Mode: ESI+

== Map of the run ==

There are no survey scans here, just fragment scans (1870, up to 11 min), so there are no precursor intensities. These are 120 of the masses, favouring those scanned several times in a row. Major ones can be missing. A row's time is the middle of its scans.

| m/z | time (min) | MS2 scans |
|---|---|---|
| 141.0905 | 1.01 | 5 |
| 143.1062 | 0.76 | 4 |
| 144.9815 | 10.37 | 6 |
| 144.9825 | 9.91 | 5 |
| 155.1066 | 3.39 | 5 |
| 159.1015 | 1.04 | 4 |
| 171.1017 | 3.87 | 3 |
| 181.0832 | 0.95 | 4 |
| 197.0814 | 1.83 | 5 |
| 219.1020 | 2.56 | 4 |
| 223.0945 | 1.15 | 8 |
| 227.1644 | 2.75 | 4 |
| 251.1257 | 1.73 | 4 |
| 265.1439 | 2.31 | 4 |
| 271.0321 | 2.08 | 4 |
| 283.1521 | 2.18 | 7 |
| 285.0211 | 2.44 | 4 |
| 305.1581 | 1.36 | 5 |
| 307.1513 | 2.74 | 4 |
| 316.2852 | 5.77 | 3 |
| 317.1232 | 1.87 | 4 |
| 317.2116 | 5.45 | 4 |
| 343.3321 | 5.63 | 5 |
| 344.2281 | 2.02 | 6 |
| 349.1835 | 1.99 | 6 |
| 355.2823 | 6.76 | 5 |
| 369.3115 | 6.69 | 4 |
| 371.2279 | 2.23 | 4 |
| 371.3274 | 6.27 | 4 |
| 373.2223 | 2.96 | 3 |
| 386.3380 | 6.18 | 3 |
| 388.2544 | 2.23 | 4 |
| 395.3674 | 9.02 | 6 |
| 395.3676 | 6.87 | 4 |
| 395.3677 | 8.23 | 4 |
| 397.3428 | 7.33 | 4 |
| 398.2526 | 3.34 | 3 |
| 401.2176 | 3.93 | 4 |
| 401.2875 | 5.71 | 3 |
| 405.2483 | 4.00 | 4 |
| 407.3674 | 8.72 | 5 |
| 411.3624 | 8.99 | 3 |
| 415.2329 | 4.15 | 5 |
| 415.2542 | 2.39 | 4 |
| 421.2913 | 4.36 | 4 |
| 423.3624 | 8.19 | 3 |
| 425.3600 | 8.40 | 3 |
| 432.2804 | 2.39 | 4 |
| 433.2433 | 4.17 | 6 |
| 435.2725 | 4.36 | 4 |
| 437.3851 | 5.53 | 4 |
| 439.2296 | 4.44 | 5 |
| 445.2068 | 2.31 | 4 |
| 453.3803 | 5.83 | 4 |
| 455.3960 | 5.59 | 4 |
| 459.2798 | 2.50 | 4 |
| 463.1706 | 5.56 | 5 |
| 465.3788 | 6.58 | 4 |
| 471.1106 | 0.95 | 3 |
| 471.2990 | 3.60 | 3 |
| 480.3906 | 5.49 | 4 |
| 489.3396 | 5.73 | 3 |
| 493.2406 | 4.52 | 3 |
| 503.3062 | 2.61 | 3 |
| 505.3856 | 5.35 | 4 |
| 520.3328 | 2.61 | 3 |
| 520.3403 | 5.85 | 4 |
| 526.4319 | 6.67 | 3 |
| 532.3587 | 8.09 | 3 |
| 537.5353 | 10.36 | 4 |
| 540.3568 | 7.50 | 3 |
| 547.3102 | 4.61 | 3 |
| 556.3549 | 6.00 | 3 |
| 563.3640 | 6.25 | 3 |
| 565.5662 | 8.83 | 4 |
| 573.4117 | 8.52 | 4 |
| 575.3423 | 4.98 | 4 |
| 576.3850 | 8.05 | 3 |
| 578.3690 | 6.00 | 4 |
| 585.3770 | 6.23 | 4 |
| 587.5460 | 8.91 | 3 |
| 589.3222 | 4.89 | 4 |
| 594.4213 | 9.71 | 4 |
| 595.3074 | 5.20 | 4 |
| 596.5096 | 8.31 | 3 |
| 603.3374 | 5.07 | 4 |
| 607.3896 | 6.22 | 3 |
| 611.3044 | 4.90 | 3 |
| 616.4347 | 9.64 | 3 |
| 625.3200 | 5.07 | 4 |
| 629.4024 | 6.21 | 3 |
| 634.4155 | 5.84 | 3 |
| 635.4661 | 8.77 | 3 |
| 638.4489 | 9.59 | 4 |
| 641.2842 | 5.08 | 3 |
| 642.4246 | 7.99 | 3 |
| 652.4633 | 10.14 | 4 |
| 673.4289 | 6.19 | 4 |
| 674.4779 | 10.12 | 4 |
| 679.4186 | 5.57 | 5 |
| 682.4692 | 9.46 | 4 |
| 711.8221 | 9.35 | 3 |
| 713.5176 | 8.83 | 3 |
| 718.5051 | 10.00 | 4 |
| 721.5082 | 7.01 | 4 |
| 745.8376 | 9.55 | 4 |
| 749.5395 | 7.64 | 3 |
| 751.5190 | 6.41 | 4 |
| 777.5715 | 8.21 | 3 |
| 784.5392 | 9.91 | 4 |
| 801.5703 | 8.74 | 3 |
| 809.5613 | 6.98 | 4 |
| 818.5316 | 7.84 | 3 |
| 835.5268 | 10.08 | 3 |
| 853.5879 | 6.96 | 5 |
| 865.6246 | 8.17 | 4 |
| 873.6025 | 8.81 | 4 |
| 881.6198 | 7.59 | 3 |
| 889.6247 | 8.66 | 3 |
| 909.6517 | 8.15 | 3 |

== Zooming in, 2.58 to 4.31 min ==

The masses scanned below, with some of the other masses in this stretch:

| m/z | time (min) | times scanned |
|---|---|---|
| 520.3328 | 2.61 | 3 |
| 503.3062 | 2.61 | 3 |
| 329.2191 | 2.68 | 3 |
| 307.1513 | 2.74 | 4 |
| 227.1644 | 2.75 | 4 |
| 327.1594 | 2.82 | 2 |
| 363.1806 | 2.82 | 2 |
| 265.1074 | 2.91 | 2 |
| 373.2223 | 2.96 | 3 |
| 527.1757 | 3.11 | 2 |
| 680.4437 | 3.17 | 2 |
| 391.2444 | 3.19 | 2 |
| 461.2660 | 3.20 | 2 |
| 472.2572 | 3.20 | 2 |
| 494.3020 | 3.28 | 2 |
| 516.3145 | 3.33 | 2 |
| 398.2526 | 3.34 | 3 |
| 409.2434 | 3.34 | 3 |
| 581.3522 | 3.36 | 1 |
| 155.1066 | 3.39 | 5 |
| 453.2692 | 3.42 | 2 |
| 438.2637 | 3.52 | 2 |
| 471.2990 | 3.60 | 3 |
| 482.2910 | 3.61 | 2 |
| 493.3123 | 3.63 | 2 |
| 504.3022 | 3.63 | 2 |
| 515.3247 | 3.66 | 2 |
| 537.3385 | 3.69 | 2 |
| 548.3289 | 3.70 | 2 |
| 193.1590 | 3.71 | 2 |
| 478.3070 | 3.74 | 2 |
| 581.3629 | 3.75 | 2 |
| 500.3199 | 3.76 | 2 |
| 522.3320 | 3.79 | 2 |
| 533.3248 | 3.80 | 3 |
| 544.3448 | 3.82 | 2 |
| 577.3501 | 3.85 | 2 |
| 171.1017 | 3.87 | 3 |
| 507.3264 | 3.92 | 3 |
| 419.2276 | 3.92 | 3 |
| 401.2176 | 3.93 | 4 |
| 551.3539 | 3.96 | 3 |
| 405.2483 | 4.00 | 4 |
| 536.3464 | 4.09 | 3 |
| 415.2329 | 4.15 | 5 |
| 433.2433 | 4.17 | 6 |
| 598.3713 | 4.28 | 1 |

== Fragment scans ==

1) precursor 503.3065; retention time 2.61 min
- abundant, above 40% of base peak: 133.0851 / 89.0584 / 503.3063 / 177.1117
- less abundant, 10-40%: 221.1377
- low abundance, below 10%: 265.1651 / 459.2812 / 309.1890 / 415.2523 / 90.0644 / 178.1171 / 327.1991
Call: [M+H]+ of C22H46O12: undecaethylene glycol, OCCOCCOCCOCCOCCOCCOCCOCCOCCOCCOCCO. Likely class: Organooxygen compounds.
Peak formulas, by exact mass: 133.0851 C6H13O3+ (piece *CCOCCOCCO); 221.1377 C10H21O5+ (piece *CCOCCOCCOCCOCCO); 265.1651 C12H25O6+ (piece *CCOCCOCCOCCOCCOCCO); 309.1890 C14H29O7+ (piece *CCOCCOCCOCCOCCOCCOCCO); 415.2523 C18H39O10+ (piece *OCCOCCOCCOCCOCCOCCOCCOCCOCCO); 459.2812 C20H43O11+ (loss of C2H4O); 503.3063 precursor
Possible structures for C22H46O12 [M+H]+ (probability): 95% undecaethylene glycol, OCCOCCOCCOCCOCCOCCOCCOCCOCCOCCOCCO; 5% not listed

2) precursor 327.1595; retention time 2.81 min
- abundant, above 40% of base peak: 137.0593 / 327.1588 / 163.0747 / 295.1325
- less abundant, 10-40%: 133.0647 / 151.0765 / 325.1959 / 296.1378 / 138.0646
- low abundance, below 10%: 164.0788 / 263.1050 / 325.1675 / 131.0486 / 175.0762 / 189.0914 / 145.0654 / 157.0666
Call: The ion is C20H23O4+.
Peak formulas, by exact mass: 131.0486 C9H7O+; 133.0647 C9H9O+; 137.0593 C8H9O2+; 145.0654 C10H9O+; 163.0747 C10H11O2+; 189.0914 C12H13O2+; 263.1050 C18H15O2+; 295.1325 C19H19O3+ (loss of CH4O); 327.1588 precursor

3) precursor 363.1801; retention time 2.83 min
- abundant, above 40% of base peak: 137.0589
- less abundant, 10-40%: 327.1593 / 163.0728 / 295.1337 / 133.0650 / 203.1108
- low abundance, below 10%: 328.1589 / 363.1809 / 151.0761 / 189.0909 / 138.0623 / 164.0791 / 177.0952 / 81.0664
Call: Tentatively Secoisolariciresinol, COc1cc(CC(CO)C(CO)Cc2ccc(O)c(OC)c2)ccc1O or a related isomer (C20H26O6, [M+H]+). This scan alone may not settle the call.
Peak formulas, by exact mass: 133.0650 C9H9O+; 137.0589 C8H9O2+; 151.0761 C9H11O2+; 189.0909 C12H13O2+; 295.1337 C19H19O3+; 327.1593 C20H23O4+ (loss of 2 H2O); 363.1809 precursor
Possible structures for C20H26O6 [M+H]+ (probability): 32% Secoisolariciresinol, COc1cc(CC(CO)C(CO)Cc2ccc(O)c(OC)c2)ccc1O; 11% Tetrahydrodehydrodiconiferyl alcohol, COc1cc(CC(CO)c2cc(CCCO)cc(OC)c2O)ccc1O; 6% COc1cc(CC(CO)C(CO)Cc2ccc(O)c(CO)c2)ccc1O; 51% not listed

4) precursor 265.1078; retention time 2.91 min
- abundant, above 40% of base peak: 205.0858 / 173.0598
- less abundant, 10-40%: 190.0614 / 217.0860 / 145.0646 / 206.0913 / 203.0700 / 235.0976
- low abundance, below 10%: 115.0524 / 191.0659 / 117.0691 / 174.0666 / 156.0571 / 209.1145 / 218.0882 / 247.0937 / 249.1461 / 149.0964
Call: The ion is C14H17O5+.
Peak formulas, by exact mass: 117.0691 C9H9+; 145.0646 C10H9O+; 149.0964 C10H13O+; 173.0598 C11H9O2+ (loss of C3H8O3); 190.0614 C11H10O3+•; 203.0700 C12H11O3+ (loss of C2H6O2); 205.0858 C12H13O3+ (loss of C2H4O2); 217.0860 C13H13O3+ (loss of CH4O2)

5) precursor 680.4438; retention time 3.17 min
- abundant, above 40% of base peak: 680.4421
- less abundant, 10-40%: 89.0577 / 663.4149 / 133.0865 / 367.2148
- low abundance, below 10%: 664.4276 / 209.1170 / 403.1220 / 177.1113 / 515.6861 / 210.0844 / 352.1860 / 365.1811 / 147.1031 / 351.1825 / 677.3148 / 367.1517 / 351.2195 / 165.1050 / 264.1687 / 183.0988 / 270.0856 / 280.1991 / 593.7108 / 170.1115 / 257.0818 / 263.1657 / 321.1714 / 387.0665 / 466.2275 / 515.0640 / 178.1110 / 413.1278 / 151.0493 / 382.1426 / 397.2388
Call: Ion C34H63N3NaO9+; neutral C34H63N3O9, RDBE 5; structure open.
Peak formulas, by exact mass: 147.1031 C10H13N+•; 151.0493 C7H7N2O2+; 183.0988 C8H16NaO3+; 209.1170 C12H17O3+; 210.0844 C7H13N3NaO3+; 263.1657 C19H21N+•; 264.1687 C12H23N3NaO2+; 280.1991 C13H27N3NaO2+; 321.1714 C21H23NO2+•; 351.2195 C23H29NO2+•; 352.1860 C17H26N3O5+; 365.1811 C16H29O9+; 466.2275 C21H35N2NaO8+•; 663.4149 C34H60N2NaO9+ (loss of NH3); 664.4276 C34H61N2NaO9+•; 680.4421 precursor

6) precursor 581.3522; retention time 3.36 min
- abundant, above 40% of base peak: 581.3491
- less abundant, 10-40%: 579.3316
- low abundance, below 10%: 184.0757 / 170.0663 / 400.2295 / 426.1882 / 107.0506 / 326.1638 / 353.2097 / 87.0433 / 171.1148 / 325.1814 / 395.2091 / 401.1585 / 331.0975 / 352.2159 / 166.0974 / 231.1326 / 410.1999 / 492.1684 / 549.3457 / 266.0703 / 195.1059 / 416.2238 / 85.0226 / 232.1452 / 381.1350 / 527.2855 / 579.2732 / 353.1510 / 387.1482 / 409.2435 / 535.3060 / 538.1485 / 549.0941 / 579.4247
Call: By mass alone: 87.0433 C4H7O2+. No confident formula. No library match.

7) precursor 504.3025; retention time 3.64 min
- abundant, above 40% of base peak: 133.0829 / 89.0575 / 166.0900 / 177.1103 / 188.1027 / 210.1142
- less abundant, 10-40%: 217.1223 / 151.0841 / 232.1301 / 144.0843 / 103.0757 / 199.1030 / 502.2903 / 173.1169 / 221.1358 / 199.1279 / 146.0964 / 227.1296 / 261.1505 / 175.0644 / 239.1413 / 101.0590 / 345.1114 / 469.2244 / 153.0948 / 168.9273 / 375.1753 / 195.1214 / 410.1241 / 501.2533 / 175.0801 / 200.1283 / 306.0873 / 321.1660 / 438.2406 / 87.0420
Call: Tentative composition C21H46NO12+. This scan alone may not settle the call. Some main peaks are unassigned, so the spectrum may be mixed.

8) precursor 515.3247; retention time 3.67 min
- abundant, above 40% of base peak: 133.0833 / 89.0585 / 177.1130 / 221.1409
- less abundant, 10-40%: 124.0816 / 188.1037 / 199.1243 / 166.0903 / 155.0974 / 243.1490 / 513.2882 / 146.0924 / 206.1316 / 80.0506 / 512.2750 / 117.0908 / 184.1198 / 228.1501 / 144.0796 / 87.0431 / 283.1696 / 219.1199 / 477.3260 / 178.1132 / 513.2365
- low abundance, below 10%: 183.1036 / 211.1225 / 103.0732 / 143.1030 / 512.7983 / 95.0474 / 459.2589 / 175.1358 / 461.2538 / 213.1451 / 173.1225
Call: Tentative composition C23H48NO11+. The selected precursor is its M+1 isotope peak.

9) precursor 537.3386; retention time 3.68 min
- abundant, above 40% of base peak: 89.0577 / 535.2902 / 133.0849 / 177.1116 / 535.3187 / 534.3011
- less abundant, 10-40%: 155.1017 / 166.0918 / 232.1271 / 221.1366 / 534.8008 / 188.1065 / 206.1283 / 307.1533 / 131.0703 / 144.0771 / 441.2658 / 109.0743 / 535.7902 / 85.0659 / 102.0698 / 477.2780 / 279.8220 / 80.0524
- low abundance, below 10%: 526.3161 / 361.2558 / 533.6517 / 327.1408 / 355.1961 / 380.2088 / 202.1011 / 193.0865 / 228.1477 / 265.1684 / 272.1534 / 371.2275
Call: Tentative composition C27H54O6PS+. This scan alone may not settle the call.

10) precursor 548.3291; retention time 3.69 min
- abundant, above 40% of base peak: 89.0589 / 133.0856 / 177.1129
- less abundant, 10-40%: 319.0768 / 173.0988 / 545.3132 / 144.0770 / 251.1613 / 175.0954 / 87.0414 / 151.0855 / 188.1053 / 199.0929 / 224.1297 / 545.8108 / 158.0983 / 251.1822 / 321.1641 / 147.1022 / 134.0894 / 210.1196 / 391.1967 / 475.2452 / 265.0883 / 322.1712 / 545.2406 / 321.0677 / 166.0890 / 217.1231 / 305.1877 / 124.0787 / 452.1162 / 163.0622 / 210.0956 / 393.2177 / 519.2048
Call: By mass alone: 133.0856 C6H13O3+, 89.0589 C4H9O2+. Often a marker: 133.0856 (polyethylene glycol unit), 89.0589 (polyethylene glycol unit); isomers are possible. No confident formula. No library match.

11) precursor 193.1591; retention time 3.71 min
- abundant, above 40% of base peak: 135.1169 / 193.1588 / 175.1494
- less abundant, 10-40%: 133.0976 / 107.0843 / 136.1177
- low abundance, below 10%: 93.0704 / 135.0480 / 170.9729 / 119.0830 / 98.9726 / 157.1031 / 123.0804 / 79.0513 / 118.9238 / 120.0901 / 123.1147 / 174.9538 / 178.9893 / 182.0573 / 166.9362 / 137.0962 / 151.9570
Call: The ion is C13H21O+. This scan alone may not settle the call.

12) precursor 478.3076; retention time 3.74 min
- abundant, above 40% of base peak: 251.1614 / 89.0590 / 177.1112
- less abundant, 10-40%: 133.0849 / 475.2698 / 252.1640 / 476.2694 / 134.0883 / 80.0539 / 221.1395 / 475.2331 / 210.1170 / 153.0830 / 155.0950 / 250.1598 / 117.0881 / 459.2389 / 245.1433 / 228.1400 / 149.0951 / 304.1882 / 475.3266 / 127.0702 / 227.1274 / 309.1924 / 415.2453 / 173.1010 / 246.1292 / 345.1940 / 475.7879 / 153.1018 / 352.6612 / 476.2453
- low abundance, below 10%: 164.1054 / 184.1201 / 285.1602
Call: By mass alone: 153.1018 C8H13N2O+, 89.0590 C4H9O2+. Often a marker: 89.0590 (polyethylene glycol unit); isomers are possible. No confident formula. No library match.

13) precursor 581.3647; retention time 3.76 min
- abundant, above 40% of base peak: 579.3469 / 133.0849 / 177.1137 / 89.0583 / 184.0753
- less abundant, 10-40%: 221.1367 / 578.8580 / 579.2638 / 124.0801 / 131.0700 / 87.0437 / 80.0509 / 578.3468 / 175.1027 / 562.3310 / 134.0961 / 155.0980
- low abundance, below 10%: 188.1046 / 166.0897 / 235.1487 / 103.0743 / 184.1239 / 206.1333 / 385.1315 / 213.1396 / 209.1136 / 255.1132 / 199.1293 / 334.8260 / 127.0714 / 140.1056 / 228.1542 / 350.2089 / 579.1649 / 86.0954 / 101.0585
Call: By mass alone: 134.0961 C9H12N+, 131.0700 C6H11O3+, 87.0437 C4H7O2+. No confident formula. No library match.

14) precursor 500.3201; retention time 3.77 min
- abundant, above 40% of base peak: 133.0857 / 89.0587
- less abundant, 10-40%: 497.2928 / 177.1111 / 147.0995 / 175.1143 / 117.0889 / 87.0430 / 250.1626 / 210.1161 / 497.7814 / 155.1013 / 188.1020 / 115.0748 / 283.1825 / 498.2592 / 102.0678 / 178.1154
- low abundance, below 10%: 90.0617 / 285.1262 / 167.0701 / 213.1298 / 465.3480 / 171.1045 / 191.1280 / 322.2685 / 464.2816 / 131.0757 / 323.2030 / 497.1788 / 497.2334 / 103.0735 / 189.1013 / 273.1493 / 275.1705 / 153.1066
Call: Tentative composition C26H46NO8+. This scan alone may not settle the call.
Peak formulas, by exact mass: 87.0430 C4H7O2+; 89.0587 C4H9O2+; 115.0748 C6H11O2+; 133.0857 C6H13O3+; 167.0701 C9H11O3+; 191.1280 C9H19O4+; 273.1493 C17H21O3+

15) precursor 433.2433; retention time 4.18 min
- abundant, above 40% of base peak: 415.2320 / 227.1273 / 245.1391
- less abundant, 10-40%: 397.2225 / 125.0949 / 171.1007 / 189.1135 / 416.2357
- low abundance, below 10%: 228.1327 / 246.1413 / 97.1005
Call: Tentative composition C21H37O9+.
Peak formulas, by exact mass: 97.1005 C7H13+; 125.0949 C8H13O+; 171.1007 C9H15O3+; 227.1273 C12H19O4+; 397.2225 C21H33O7+ (loss of 2 H2O); 415.2320 C21H35O8+ (loss of H2O)

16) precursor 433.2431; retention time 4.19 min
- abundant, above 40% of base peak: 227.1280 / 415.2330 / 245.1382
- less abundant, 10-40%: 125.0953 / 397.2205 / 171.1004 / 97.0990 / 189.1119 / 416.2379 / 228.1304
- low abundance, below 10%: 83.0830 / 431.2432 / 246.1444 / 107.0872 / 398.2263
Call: Tentative composition C21H37O9+.
Peak formulas, by exact mass: 125.0953 C8H13O+; 171.1004 C9H15O3+; 189.1119 C9H17O4+; 227.1280 C12H19O4+; 245.1382 C12H21O5+; 397.2205 C21H33O7+ (loss of 2 H2O); 415.2330 C21H35O8+ (loss of H2O)

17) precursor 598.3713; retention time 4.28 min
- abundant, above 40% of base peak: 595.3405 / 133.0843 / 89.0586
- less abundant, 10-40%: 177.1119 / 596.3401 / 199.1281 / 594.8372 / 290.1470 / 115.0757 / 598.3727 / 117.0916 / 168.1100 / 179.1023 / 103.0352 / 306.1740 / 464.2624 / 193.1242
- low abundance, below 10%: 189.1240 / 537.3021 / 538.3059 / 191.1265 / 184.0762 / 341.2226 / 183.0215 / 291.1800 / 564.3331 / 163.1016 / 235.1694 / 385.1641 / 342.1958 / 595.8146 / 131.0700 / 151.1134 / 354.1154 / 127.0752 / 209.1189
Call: By mass alone: 131.0700 C6H11O3+, 127.0752 C7H11O2+, 115.0757 C6H11O2+. No confident formula. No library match.

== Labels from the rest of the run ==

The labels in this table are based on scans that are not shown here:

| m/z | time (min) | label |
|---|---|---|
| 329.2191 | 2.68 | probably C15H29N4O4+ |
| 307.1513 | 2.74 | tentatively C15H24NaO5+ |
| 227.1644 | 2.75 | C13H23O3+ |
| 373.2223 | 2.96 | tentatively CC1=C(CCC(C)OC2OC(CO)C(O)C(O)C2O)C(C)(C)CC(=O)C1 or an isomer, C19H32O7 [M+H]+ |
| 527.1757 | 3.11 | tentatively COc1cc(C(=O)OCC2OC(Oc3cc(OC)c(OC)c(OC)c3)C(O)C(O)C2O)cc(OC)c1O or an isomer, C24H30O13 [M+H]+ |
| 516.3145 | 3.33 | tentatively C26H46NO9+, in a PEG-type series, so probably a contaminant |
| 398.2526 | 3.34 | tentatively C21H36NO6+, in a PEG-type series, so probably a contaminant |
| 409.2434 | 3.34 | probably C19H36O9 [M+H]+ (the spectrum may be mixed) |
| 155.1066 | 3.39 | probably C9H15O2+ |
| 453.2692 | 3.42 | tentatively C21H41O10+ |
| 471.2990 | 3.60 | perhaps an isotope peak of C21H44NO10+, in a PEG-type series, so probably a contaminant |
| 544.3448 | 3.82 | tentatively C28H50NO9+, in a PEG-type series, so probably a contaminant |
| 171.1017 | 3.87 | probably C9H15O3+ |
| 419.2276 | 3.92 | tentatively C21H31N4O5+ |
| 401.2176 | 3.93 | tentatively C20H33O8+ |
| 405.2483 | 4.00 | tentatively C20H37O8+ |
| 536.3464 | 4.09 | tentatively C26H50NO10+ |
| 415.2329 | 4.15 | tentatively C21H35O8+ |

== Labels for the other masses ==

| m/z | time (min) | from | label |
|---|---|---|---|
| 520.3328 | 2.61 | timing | probably [M+NH4]+ of the molecule that gives 503.3062 (undecaethylene glycol), usually a lab contaminant |
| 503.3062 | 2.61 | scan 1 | undecaethylene glycol, C22H46O12 [M+H]+, usually a lab contaminant |
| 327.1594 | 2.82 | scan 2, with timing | probably [M+H-2H2O]+ of the molecule that gives 363.1806 (tentatively Secoisolariciresinol or an isomer) |
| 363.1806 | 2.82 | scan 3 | tentatively Secoisolariciresinol or an isomer, C20H26O6 [M+H]+ |
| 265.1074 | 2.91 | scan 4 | C14H17O5+ |
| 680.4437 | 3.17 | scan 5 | C34H63N3NaO9+ |
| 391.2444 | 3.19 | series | probably an ethoxylated polymer, one of a series 44.026 Da apart in neutral mass |
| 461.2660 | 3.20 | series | probably an ethoxylated polymer, one of a series 44.026 Da apart in neutral mass |
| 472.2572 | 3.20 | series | probably an ethoxylated polymer, one of a series 44.026 Da apart in neutral mass |
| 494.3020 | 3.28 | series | probably an ethoxylated polymer, one of a series 44.026 Da apart in neutral mass |
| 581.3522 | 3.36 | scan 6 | unlabelled |
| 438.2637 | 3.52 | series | probably an ethoxylated polymer, one of a series 44.026 Da apart in neutral mass |
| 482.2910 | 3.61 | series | probably an ethoxylated polymer, one of a series 44.026 Da apart in neutral mass |
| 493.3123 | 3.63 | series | probably an ethoxylated polymer, one of a series 44.026 Da apart in neutral mass |
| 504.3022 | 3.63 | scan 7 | tentatively C21H46NO12+ (the spectrum may be mixed), in a PEG-type series, so probably a contaminant |
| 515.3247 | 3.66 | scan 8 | perhaps an isotope peak of C23H48NO11+, in a PEG-type series, so probably a contaminant |
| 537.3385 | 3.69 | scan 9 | tentatively C27H54O6PS+, in a PEG-type series, so probably a contaminant |
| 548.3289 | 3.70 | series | probably an ethoxylated polymer, one of a series 44.026 Da apart in neutral mass |
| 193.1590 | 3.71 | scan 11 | probably C13H21O+ |
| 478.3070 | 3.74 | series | probably an ethoxylated polymer, one of a series 44.026 Da apart in neutral mass |
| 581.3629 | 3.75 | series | probably an ethoxylated polymer, one of a series 44.026 Da apart in neutral mass |
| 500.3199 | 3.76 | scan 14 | tentatively C26H46NO8+, in a PEG-type series, so probably a contaminant |
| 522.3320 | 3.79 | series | probably an ethoxylated polymer, one of a series 44.026 Da apart in neutral mass |
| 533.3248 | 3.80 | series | probably an ethoxylated polymer, one of a series 44.026 Da apart in neutral mass |
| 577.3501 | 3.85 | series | probably an ethoxylated polymer, one of a series 44.026 Da apart in neutral mass |
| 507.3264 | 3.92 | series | probably an ethoxylated polymer, one of a series 44.026 Da apart in neutral mass |
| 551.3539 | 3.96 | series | probably an ethoxylated polymer, one of a series 44.026 Da apart in neutral mass |
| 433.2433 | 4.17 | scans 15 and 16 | tentatively C21H37O9+ |
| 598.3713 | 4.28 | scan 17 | unlabelled |

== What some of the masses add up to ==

- At 2.61 min, 2 masses probably come from one molecule, undecaethylene glycol (C22H46O12), usually a lab contaminant: 503.3062 [M+H]+ and 520.3328 [M+NH4]+.
- At 2.82 min, 2 masses probably come from one molecule, tentatively Secoisolariciresinol or an isomer (C20H26O6): 363.1806 [M+H]+ and 327.1594 [M+H-2H2O]+.